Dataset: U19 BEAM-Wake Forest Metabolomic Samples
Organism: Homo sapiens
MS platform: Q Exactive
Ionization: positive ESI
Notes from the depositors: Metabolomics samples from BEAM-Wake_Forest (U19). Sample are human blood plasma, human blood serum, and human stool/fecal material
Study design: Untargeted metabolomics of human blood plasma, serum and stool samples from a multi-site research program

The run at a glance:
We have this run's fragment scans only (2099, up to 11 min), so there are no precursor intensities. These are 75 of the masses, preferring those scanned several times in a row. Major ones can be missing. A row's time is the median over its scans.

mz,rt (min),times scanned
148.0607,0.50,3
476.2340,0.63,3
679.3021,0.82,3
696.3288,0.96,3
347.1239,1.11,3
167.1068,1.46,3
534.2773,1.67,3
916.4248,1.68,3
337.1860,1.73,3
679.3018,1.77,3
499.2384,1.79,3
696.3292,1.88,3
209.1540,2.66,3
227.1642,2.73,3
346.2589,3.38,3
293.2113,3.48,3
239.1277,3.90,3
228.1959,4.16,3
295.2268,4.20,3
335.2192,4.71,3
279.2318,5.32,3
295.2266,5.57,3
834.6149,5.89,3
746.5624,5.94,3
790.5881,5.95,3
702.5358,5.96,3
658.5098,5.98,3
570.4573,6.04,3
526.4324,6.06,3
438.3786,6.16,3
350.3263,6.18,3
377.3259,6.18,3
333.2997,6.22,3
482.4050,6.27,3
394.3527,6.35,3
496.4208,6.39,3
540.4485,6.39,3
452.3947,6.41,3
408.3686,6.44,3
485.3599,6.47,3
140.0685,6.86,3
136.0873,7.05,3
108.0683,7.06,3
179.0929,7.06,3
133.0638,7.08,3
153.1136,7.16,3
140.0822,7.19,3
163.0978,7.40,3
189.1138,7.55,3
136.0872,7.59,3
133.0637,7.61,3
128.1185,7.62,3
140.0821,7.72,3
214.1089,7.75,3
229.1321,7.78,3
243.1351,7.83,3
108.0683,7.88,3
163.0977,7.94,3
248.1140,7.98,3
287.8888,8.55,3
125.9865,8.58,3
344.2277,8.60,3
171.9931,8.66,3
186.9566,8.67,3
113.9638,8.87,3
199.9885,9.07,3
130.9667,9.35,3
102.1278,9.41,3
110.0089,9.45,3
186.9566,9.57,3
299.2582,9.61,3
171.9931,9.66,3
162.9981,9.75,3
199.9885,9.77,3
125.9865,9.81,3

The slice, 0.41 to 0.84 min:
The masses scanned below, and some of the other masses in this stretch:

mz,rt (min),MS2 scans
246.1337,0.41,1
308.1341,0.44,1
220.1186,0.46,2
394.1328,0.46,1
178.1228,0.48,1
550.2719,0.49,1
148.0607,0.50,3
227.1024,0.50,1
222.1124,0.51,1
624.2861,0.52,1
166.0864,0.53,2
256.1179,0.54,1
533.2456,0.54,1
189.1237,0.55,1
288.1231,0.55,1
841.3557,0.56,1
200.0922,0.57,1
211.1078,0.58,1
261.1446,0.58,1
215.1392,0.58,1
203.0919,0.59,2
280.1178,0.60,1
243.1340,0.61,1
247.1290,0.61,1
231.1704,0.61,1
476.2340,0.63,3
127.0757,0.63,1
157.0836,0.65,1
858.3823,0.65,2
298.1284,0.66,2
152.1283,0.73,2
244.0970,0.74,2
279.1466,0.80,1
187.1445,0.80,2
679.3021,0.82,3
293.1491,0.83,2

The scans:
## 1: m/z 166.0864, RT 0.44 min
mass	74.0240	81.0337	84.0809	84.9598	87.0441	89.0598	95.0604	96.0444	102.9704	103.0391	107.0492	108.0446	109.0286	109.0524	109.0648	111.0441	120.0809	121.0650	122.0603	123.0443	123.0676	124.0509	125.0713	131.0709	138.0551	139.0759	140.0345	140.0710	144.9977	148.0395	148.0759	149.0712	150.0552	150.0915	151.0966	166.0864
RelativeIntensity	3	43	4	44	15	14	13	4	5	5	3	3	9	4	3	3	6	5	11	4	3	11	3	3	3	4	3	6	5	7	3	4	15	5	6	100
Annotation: Ion formula C9H12NO2+; adduct and structure open. (p = 0.97).
Annotated peaks: 166.0864 precursor | 150.0552 C8H8NO2+ (loss of CH4) | 148.0759 C9H10NO+ (loss of H2O) | 140.0710 C7H10NO2+ (loss of C2H2) | 139.0759 C8H11O2+ (loss of HCN) | 138.0551 C7H8NO2+ (loss of C2H4) | 123.0443 C7H7O2+ (loss of C2H5N) | 122.0603 C7H8NO+ (loss of C2H4O) | 121.0650 C8H9O+ (loss of CH3NO) | 120.0809 C8H10N+ (loss of CH2O2) | 111.0441 C6H7O2+ (loss of C3H5N) | 109.0648 C7H9O+ (loss of C2H3NO) | 109.0286 C6H5O2+ (loss of C3H7N) | 108.0446 C6H6NO+ (loss of C3H6O) | 107.0492 C7H7O+ (loss of C2H5NO) | 96.0444 C5H6NO+ (loss of C4H6O) | 87.0441 C4H7O2+ (loss of C5H5N) | 84.0809 C5H10N+ (loss of C4H2O2) | 81.0337 C5H5O+ (loss of C4H7NO) | 74.0240 C2H4NO2+ (loss of C7H8)
Candidates, with the chance of each: 25% Corbadrine, CC(N)C(O)c1ccc(O)c(O)c1 as [M+H-H2O]+ | 3% OC1C=CCNC1c1ccco1 as [M+H]+ (in silico) | 3% c1coc(C2OC23CCNC3)c1 as [M+H]+ (in silico) | 69% not listed

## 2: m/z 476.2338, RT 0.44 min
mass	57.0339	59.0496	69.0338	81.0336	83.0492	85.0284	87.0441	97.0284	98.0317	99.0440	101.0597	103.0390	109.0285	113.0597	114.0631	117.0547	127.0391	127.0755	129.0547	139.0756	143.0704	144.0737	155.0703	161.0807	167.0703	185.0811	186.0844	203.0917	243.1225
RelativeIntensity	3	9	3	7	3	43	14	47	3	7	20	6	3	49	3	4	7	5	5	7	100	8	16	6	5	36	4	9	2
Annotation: C18H38NO13+; most likely C18H34O13 as [M+NH4]+. No structure assigned. (p = 0.88).
Annotated peaks: 203.0917 C9H15O5+ | 185.0811 C9H13O4+ | 167.0703 C9H11O3+ | 161.0807 C7H13O4+ | 155.0703 C8H11O3+ | 143.0704 C7H11O3+ | 139.0756 C8H11O2+ | 129.0547 C6H9O3+ | 127.0755 C7H11O2+ | 127.0391 C6H7O3+ | 117.0547 C5H9O3+ | 113.0597 C6H9O2+ | 103.0390 C4H7O3+ | 101.0597 C5H9O2+ | 99.0440 C5H7O2+ | 97.0284 C5H5O2+ | 87.0441 C4H7O2+ | 85.0284 C4H5O2+ | 81.0336 C5H5O+ | 59.0496 C3H7O+

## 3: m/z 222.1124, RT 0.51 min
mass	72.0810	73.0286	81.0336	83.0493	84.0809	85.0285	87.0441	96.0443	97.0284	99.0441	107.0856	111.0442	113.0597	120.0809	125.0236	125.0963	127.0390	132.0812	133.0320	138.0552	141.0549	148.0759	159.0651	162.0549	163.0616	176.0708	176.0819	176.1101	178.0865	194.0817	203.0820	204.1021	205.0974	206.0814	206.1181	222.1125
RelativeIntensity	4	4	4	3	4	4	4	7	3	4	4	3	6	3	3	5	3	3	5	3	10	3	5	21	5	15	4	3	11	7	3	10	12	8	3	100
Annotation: Ion formula C12H16NO3+; adduct and structure open. (p = 0.94).
Annotated peaks: 222.1125 precursor | 206.0814 C11H12NO3+ (loss of CH4) | 204.1021 C12H14NO2+ (loss of H2O) | 194.0817 C10H12NO3+ (loss of C2H4) | 178.0865 C10H12NO2+ (loss of C2H4O) | 176.0708 C10H10NO2+ (loss of C2H6O) | 162.0549 C9H8NO2+ (loss of C3H8O) | 148.0759 C9H10NO+ (loss of C3H6O2) | 141.0549 C7H9O3+ (loss of C5H7N) | 138.0552 C7H8NO2+ (loss of C5H8O) | 132.0812 C9H10N+ (loss of C3H6O3) | 127.0390 C6H7O3+ (loss of C6H9N) | 125.0963 C8H13O+ (loss of C4H3NO2) | 125.0236 C6H5O3+ (loss of C6H11N) | 120.0809 C8H10N+ (loss of C4H6O3) | 113.0597 C6H9O2+ (loss of C6H7NO) | 111.0442 C6H7O2+ (loss of C6H9NO) | 107.0856 C8H11+ (loss of C4H5NO3) | 99.0441 C5H7O2+ (loss of C7H9NO) | 97.0284 C5H5O2+ (loss of C7H11NO) | 96.0443 C5H6NO+ (loss of C7H10O2) | 87.0441 C4H7O2+ (loss of C8H9NO) | 85.0285 C4H5O2+ (loss of C8H11NO) | 84.0809 C5H10N+ (loss of C7H6O3) | 83.0493 C5H7O+ (loss of C7H9NO2) | 81.0336 C5H5O+ (loss of C7H11NO2) | 73.0286 C3H5O2+ (loss of C9H11NO) | 72.0810 C4H10N+ (loss of C8H6O3)

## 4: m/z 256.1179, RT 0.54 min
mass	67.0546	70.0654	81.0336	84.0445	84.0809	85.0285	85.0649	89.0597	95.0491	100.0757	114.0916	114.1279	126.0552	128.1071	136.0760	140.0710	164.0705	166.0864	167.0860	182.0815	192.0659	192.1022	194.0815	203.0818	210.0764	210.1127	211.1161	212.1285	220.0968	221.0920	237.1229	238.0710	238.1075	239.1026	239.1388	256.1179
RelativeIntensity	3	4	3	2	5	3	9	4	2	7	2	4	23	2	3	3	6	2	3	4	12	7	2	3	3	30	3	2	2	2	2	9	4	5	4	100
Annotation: C12H18NO5+; most likely C12H17NO5 as [M+H]+. No structure assigned. (p = 0.77).
Annotated peaks: 256.1179 precursor | 238.1075 C12H16NO4+ (loss of H2O) | 220.0968 C12H14NO3+ (loss of 2 H2O) | 212.1285 C11H18NO3+ (loss of CO2) | 210.1127 C11H16NO3+ (loss of CH2O2) | 210.0764 C10H12NO4+ (loss of C2H6O) | 194.0815 C10H12NO3+ (loss of C2H6O2) | 192.1022 C11H14NO2+ (loss of CH2O2 + H2O) | 192.0659 C10H10NO3+ | 182.0815 C9H12NO3+ (loss of C3H6O2) | 166.0864 C9H12NO2+ (loss of C3H6O3) | 164.0705 C9H10NO2+ (loss of C3H8O3) | 140.0710 C7H10NO2+ (loss of C5H8O3) | 136.0760 C8H10NO+ (loss of C4H8O4) | 128.1071 C7H14NO+ (loss of C5H4O4) | 126.0552 C6H8NO2+ (loss of C6H10O3) | 114.0916 C6H12NO+ (loss of C6H6O4) | 100.0757 C5H10NO+ (loss of C7H8O4) | 95.0491 C6H7O+ (loss of C6H11NO4) | 89.0597 C4H9O2+ (loss of C8H9NO3) | 85.0649 C5H9O+ (loss of C7H9NO4) | 85.0285 C4H5O2+ (loss of C8H13NO3) | 84.0809 C5H10N+ (loss of C7H8O5) | 84.0445 C4H6NO+ (loss of C8H12O4) | 81.0336 C5H5O+ (loss of C7H13NO4) | 70.0654 C4H8N+ (loss of C8H10O5) | 67.0546 C5H7+ (loss of C7H11NO5)

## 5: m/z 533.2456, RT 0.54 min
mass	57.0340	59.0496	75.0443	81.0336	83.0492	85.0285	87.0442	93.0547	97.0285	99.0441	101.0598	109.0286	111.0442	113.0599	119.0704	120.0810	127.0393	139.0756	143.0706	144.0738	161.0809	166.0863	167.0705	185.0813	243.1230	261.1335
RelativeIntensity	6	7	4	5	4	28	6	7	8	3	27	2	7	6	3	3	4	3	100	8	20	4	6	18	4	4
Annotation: Small ions: 143.0706 C7H11O3+, 113.0599 C6H9O2+, 111.0442 C6H7O2+, 101.0598 C5H9O2+, 97.0285 C5H5O2+, 93.0547 C3H9O3+, 87.0442 C4H7O2+, 85.0285 C4H5O2+, 81.0336 C5H5O+, 59.0496 C3H7O+, 57.0340 C3H5O+. Formula candidates: C22H37N4O11+, score 0.48.

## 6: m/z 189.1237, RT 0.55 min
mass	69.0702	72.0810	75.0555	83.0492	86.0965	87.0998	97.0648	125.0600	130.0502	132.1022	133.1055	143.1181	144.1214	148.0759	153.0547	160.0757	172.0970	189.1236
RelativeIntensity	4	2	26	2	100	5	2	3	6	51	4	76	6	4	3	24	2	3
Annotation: C8H17N2O3+; most likely C8H16N2O3 as [M+H]+. No structure assigned. (p = 0.94). Likely class: Carboxylic acids and derivatives.
Annotated peaks: 189.1236 precursor | 143.1181 C7H15N2O+ (loss of CH2O2) | 132.1022 C6H14NO2+ (loss of C2H3NO) | 130.0502 C5H8NO3+ (loss of C3H9N) | 86.0965 C5H12N+ (loss of C3H5NO3) | 75.0555 C2H7N2O+ (loss of C6H10O2) | 69.0702 C5H9+ (loss of C3H8N2O3)
Candidates for C8H16N2O3 [M+H]+, with the chance of each: 15% Gly-Ile, CCC(C)C(NC(=O)CN)C(=O)O | 12% Gly-Leu, CC(C)CC(NC(=O)CN)C(=O)O | 73% not listed

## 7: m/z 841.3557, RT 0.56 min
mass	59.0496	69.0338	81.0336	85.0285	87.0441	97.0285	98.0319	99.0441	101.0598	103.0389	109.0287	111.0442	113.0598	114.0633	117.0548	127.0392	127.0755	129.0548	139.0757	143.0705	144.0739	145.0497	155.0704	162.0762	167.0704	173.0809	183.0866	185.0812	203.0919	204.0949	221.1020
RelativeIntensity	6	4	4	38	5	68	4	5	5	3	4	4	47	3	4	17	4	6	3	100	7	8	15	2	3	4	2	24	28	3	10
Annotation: Small ions: 155.0704 C8H11O3+, 145.0497 C6H9O4+, 143.0705 C7H11O3+, 129.0548 C6H9O3+, 127.0392 C6H7O3+, 113.0598 C6H9O2+, 99.0441 C5H7O2+, 97.0285 C5H5O2+, 87.0441 C4H7O2+, 85.0285 C4H5O2+, 59.0496 C3H7O+.

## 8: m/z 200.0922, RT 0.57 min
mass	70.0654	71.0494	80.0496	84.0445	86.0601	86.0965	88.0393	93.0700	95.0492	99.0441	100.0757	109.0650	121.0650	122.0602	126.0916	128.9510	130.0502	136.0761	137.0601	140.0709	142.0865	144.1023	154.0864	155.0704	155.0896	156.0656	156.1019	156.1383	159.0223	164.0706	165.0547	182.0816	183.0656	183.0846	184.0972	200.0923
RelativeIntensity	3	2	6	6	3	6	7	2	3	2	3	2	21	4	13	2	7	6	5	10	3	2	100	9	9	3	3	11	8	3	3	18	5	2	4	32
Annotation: Ion formula probably C9H14NO4+. (p = 0.89).
Annotated peaks: 200.0923 precursor | 183.0656 C9H11O4+ (loss of NH3) | 182.0816 C9H12NO3+ (loss of H2O) | 155.0704 C8H11O3+ (loss of CH3NO) | 154.0864 C8H12NO2+ (loss of CH2O2) | 140.0709 C7H10NO2+ (loss of C2H4O2) | 137.0601 C8H9O2+ (loss of CH5NO2) | 136.0761 C8H10NO+ (loss of CH2O2 + H2O) | 130.0502 C5H8NO3+ (loss of C4H6O) | 126.0916 C7H12NO+ (loss of C2H2O3) | 122.0602 C7H8NO+ (loss of C2H6O3) | 121.0650 C8H9O+ (loss of CH5NO3) | 88.0393 C3H6NO2+ (loss of C6H8O2) | 86.0965 C5H12N+ (loss of C4H2O4) | 84.0445 C4H6NO+ (loss of C5H8O3) | 80.0496 C5H6N+ (loss of C4H8O4)

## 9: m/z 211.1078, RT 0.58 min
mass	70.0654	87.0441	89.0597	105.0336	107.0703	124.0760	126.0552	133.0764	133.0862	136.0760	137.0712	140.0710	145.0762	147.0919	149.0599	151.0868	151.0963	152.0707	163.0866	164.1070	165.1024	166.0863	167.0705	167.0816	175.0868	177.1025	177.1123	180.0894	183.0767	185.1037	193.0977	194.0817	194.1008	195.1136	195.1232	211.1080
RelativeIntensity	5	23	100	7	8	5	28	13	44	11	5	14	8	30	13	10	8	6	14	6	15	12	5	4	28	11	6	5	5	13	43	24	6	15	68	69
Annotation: Ion formula C10H15N2O3+; adduct and structure open. (p = 0.99).
Annotated peaks: 211.1080 precursor | 194.0817 C10H12NO3+ (loss of NH3) | 193.0977 C10H13N2O2+ (loss of H2O) | 183.0767 C8H11N2O3+ (loss of C2H4) | 175.0868 C10H11N2O+ (loss of 2 H2O) | 167.0816 C8H11N2O2+ (loss of C2H4O) | 167.0705 C9H11O3+ (loss of CH4N2) | 166.0863 C9H12NO2+ (loss of CH3NO) | 165.1024 C9H13N2O+ (loss of CH2O2) | 163.0866 C9H11N2O+ (loss of CH4O2) | 152.0707 C8H10NO2+ (loss of C2H5NO) | 151.0868 C8H11N2O+ (loss of C2H4O2) | 149.0599 C9H9O2+ (loss of CH6N2O) | 147.0919 C9H11N2+ (loss of CH2O2 + H2O) | 145.0762 C9H9N2+ | 140.0710 C7H10NO2+ (loss of C3H5NO) | 137.0712 C7H9N2O+ (loss of C3H6O2) | 136.0760 C8H10NO+ (loss of C2H5NO2) | 133.0862 C6H13O3+ (loss of C4H2N2) | 133.0764 C8H9N2+ (loss of C2H6O3) | 126.0552 C6H8NO2+ (loss of C4H7NO) | 124.0760 C7H10NO+ (loss of C3H5NO2) | 107.0703 C4H11O3+ (loss of C6H4N2) | 105.0336 C7H5O+ (loss of C3H10N2O2) | 89.0597 C4H9O2+ (loss of C6H6N2O) | 87.0441 C4H7O2+ (loss of C6H8N2O) | 70.0654 C4H8N+ (loss of C6H7NO3)

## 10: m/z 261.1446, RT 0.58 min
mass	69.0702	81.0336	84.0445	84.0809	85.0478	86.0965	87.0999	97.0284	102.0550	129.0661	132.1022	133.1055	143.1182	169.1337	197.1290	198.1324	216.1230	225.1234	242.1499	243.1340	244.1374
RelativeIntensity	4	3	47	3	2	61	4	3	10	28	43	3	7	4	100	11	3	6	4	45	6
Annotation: C11H21N2O5+; most likely C11H20N2O5 as [M+H]+. No structure assigned. (p = 0.98).
Annotated peaks: 243.1340 C11H19N2O4+ (loss of H2O) | 225.1234 C11H17N2O3+ (loss of 2 H2O) | 197.1290 C10H17N2O2+ (loss of CH2O2 + H2O) | 143.1182 C7H15N2O+ (loss of C4H6O4) | 132.1022 C6H14NO2+ (loss of C5H7NO3) | 129.0661 C5H9N2O2+ (loss of C6H12O3) | 102.0550 C4H8NO2+ (loss of C7H13NO3) | 86.0965 C5H12N+ (loss of C6H9NO5) | 84.0445 C4H6NO+ (loss of C7H15NO4) | 69.0702 C5H9+ (loss of C6H12N2O5)
Candidates for C11H20N2O5 [M+H]+, with the chance of each: 43% glutamylisoleucine, CCC(C)C(NC(=O)C(N)CCC(=O)O)C(=O)O | 3% Glu-Leu, CC(C)CC(NC(=O)C(N)CCC(=O)O)C(=O)O | 3% gamma-Glu-Ile, CCC(C)C(NC(=O)CCC(N)C(=O)O)C(=O)O | 51% not listed

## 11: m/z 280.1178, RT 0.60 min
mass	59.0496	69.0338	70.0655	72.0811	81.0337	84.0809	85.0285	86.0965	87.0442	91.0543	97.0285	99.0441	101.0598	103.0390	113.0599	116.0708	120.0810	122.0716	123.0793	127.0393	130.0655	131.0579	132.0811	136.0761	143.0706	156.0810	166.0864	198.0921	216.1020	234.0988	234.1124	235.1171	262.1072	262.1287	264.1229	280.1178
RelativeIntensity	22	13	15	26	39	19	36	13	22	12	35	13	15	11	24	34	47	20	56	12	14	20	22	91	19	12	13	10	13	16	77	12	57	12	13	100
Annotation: Ion formula probably C14H18NO5+. (p = 0.56).
Annotated peaks: 280.1178 precursor | 262.1072 C14H16NO4+ (loss of H2O) | 234.1124 C13H16NO3+ (loss of CH2O2) | 216.1020 C13H14NO2+ (loss of CH2O2 + H2O) | 198.0921 C13H12NO+ | 166.0864 C9H12NO2+ (loss of C5H6O3) | 156.0810 C11H10N+ (loss of C3H8O5) | 143.0706 C7H11O3+ (loss of C7H7NO2) | 136.0761 C8H10NO+ (loss of C6H8O4) | 132.0811 C9H10N+ (loss of C5H8O5) | 130.0655 C9H8N+ (loss of C5H10O5) | 127.0393 C6H7O3+ (loss of C8H11NO2) | 120.0810 C8H10N+ (loss of C6H8O5) | 116.0708 C5H10NO2+ (loss of C9H8O3) | 113.0599 C6H9O2+ (loss of C8H9NO3) | 103.0390 C4H7O3+ (loss of C10H11NO2) | 101.0598 C5H9O2+ (loss of C9H9NO3) | 99.0441 C5H7O2+ (loss of C9H11NO3) | 97.0285 C5H5O2+ (loss of C9H13NO3) | 91.0543 C7H7+ (loss of C7H11NO5) | 87.0442 C4H7O2+ (loss of C10H11NO3) | 86.0965 C5H12N+ (loss of C9H6O5) | 85.0285 C4H5O2+ (loss of C10H13NO3) | 84.0809 C5H10N+ (loss of C9H8O5) | 81.0337 C5H5O+ (loss of C9H13NO4) | 72.0811 C4H10N+ | 70.0655 C4H8N+ | 69.0338 C4H5O+ | 59.0496 C3H7O+

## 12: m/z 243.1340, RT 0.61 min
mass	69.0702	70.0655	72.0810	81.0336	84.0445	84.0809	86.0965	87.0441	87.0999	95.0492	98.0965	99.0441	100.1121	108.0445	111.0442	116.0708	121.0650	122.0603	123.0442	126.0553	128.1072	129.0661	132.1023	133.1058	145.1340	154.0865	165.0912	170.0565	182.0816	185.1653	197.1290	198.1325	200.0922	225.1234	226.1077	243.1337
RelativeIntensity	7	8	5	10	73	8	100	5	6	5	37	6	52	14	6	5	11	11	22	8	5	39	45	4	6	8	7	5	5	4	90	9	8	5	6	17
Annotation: Appears at about the same time as scan 10, and together they fit one molecule, C11H20N2O5, as [M+H]+ there and [M+H-H2O]+ here. The ion is then C11H19N2O4+.
Annotated peaks: 243.1337 precursor | 226.1077 C11H16NO4+ (loss of NH3) | 225.1234 C11H17N2O3+ (loss of H2O) | 200.0922 C9H14NO4+ (loss of C2H5N) | 197.1290 C10H17N2O2+ (loss of CH2O2) | 182.0816 C9H12NO3+ (loss of C2H7NO) | 165.0912 C10H13O2+ (loss of CH6N2O2) | 154.0865 C8H12NO2+ (loss of C3H7NO2) | 145.1340 C7H17N2O+ (loss of C4H2O3) | 132.1023 C6H14NO2+ (loss of C5H5NO2) | 129.0661 C5H9N2O2+ (loss of C6H10O2) | 128.1072 C7H14NO+ (loss of C4H5NO3) | 126.0553 C6H8NO2+ (loss of C5H11NO2) | 123.0442 C7H7O2+ (loss of C4H12N2O2) | 122.0603 C7H8NO+ (loss of C4H11NO3) | 121.0650 C8H9O+ (loss of C3H10N2O3) | 116.0708 C5H10NO2+ (loss of C6H9NO2) | 111.0442 C6H7O2+ (loss of C5H12N2O2) | 108.0445 C6H6NO+ (loss of C5H13NO3) | 100.1121 C6H14N+ (loss of C5H5NO4) | 99.0441 C5H7O2+ (loss of C6H12N2O2) | 98.0965 C6H12N+ (loss of C5H7NO4) | 95.0492 C6H7O+ (loss of C5H12N2O3) | 87.0441 C4H7O2+ (loss of C7H12N2O2) | 86.0965 C5H12N+ (loss of C6H7NO4) | 84.0809 C5H10N+ (loss of C6H9NO4) | 84.0445 C4H6NO+ (loss of C7H13NO3) | 81.0336 C5H5O+ (loss of C6H14N2O3) | 72.0810 C4H10N+ (loss of C7H9NO4) | 70.0655 C4H8N+ (loss of C7H11NO4) | 69.0702 C5H9+ (loss of C6H10N2O4)

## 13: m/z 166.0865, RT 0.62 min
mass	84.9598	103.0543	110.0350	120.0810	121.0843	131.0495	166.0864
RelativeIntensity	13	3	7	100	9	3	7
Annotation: Ion formula C9H12NO2+; adduct and structure open. (p = 1.00).
Annotated peaks: 166.0864 precursor | 120.0810 C8H10N+ (loss of CH2O2)

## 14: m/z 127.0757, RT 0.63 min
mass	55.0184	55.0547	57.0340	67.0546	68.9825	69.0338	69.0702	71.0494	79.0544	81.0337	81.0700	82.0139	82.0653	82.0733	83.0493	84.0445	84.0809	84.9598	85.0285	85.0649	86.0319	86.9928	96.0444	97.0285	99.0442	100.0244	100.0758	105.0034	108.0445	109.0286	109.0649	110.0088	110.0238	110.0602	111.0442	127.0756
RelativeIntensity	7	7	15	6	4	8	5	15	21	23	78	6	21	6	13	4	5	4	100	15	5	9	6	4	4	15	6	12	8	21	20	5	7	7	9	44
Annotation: Ion formula C7H11O2+; adduct and structure open. (p = 1.00).
Annotated peaks: 127.0756 precursor | 111.0442 C6H7O2+ (loss of CH4) | 109.0649 C7H9O+ (loss of H2O) | 97.0285 C5H5O2+ (loss of C2H6) | 85.0649 C5H9O+ (loss of C2H2O) | 85.0285 C4H5O2+ (loss of C3H6) | 83.0493 C5H7O+ (loss of C2H4O) | 81.0700 C6H9+ (loss of CH2O2) | 81.0337 C5H5O+ (loss of C2H6O) | 79.0544 C6H7+ (loss of CH4O2) | 71.0494 C4H7O+ (loss of C3H4O) | 69.0702 C5H9+ (loss of C2H2O2) | 69.0338 C4H5O+ (loss of C3H6O) | 67.0546 C5H7+ (loss of C2H4O2) | 57.0340 C3H5O+ (loss of C4H6O) | 55.0547 C4H7+ (loss of C3H4O2) | 55.0184 C3H3O+ (loss of C4H8O)

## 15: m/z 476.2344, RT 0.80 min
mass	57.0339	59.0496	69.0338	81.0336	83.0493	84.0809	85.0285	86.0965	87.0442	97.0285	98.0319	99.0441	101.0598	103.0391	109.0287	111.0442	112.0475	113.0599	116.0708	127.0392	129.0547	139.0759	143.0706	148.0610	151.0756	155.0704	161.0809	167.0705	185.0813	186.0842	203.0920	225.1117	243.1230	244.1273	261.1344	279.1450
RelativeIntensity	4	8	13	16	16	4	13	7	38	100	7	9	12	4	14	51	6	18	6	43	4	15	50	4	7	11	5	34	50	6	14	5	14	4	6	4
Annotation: C18H38NO13+; most likely C18H34O13 as [M+NH4]+. No structure assigned. (p = 0.93).
Annotated peaks: 261.1344 C12H21O6+ | 243.1230 C12H19O5+ | 225.1117 C12H17O4+ | 203.0920 C9H15O5+ | 185.0813 C9H13O4+ | 167.0705 C9H11O3+ | 161.0809 C7H13O4+ | 155.0704 C8H11O3+ | 151.0756 C9H11O2+ | 143.0706 C7H11O3+ | 139.0759 C8H11O2+ | 127.0392 C6H7O3+ | 113.0599 C6H9O2+ | 111.0442 C6H7O2+ | 109.0287 C6H5O2+ | 101.0598 C5H9O2+ | 99.0441 C5H7O2+ | 97.0285 C5H5O2+ | 87.0442 C4H7O2+ | 85.0285 C4H5O2+ | 83.0493 C5H7O+ | 81.0336 C5H5O+ | 69.0338 C4H5O+ | 59.0496 C3H7O+

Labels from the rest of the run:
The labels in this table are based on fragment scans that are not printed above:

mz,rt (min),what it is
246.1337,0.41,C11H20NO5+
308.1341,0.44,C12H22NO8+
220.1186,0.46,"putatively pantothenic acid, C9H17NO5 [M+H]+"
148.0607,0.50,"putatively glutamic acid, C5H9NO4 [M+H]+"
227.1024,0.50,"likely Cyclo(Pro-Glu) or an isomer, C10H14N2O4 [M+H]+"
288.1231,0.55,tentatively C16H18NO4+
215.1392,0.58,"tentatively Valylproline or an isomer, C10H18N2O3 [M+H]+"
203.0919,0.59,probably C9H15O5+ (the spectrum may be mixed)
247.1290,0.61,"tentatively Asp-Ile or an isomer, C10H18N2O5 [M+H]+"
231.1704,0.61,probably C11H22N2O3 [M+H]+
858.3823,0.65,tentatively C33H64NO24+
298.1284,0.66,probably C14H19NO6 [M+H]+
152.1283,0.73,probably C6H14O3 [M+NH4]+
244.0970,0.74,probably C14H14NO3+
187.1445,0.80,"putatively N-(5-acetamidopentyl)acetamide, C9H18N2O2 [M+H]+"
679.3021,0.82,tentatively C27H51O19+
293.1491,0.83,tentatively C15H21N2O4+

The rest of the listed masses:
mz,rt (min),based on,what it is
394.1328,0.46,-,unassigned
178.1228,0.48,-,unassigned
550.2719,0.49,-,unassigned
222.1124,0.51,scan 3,C12H16NO3+
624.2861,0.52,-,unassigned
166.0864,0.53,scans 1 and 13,C9H12NO2+
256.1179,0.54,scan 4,probably C12H17NO5 [M+H]+
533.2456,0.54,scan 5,unassigned
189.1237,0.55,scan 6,probably C8H16N2O3 [M+H]+
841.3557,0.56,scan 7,unassigned
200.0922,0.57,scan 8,tentatively C9H14NO4+
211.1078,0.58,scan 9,C10H15N2O3+
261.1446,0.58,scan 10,probably C11H20N2O5 [M+H]+
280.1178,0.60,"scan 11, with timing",probably [M+H-H2O]+ of the molecule that gives 298.1284 (C14H19NO6)
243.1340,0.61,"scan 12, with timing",probably [M+H-H2O]+ of the molecule that gives 261.1446 (C11H20N2O5)
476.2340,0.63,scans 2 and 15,probably C18H34O13 [M+NH4]+
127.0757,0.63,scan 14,C7H11O2+
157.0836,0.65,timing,probably [M+Na]+ of the molecule that gives 152.1283 (C6H14O3)
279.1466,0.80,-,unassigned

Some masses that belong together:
- At 0.58 min, 2 masses probably come from one molecule, C11H20N2O5: 261.1446 [M+H]+ and 243.1340 [M+H-H2O]+.
- At 0.66 min, 2 masses probably come from one molecule, C14H19NO6: 298.1284 [M+H]+ and 280.1178 [M+H-H2O]+.
- At 0.73 min, 2 masses probably come from one molecule, C6H14O3: 152.1283 [M+NH4]+ and 157.0836 [M+Na]+.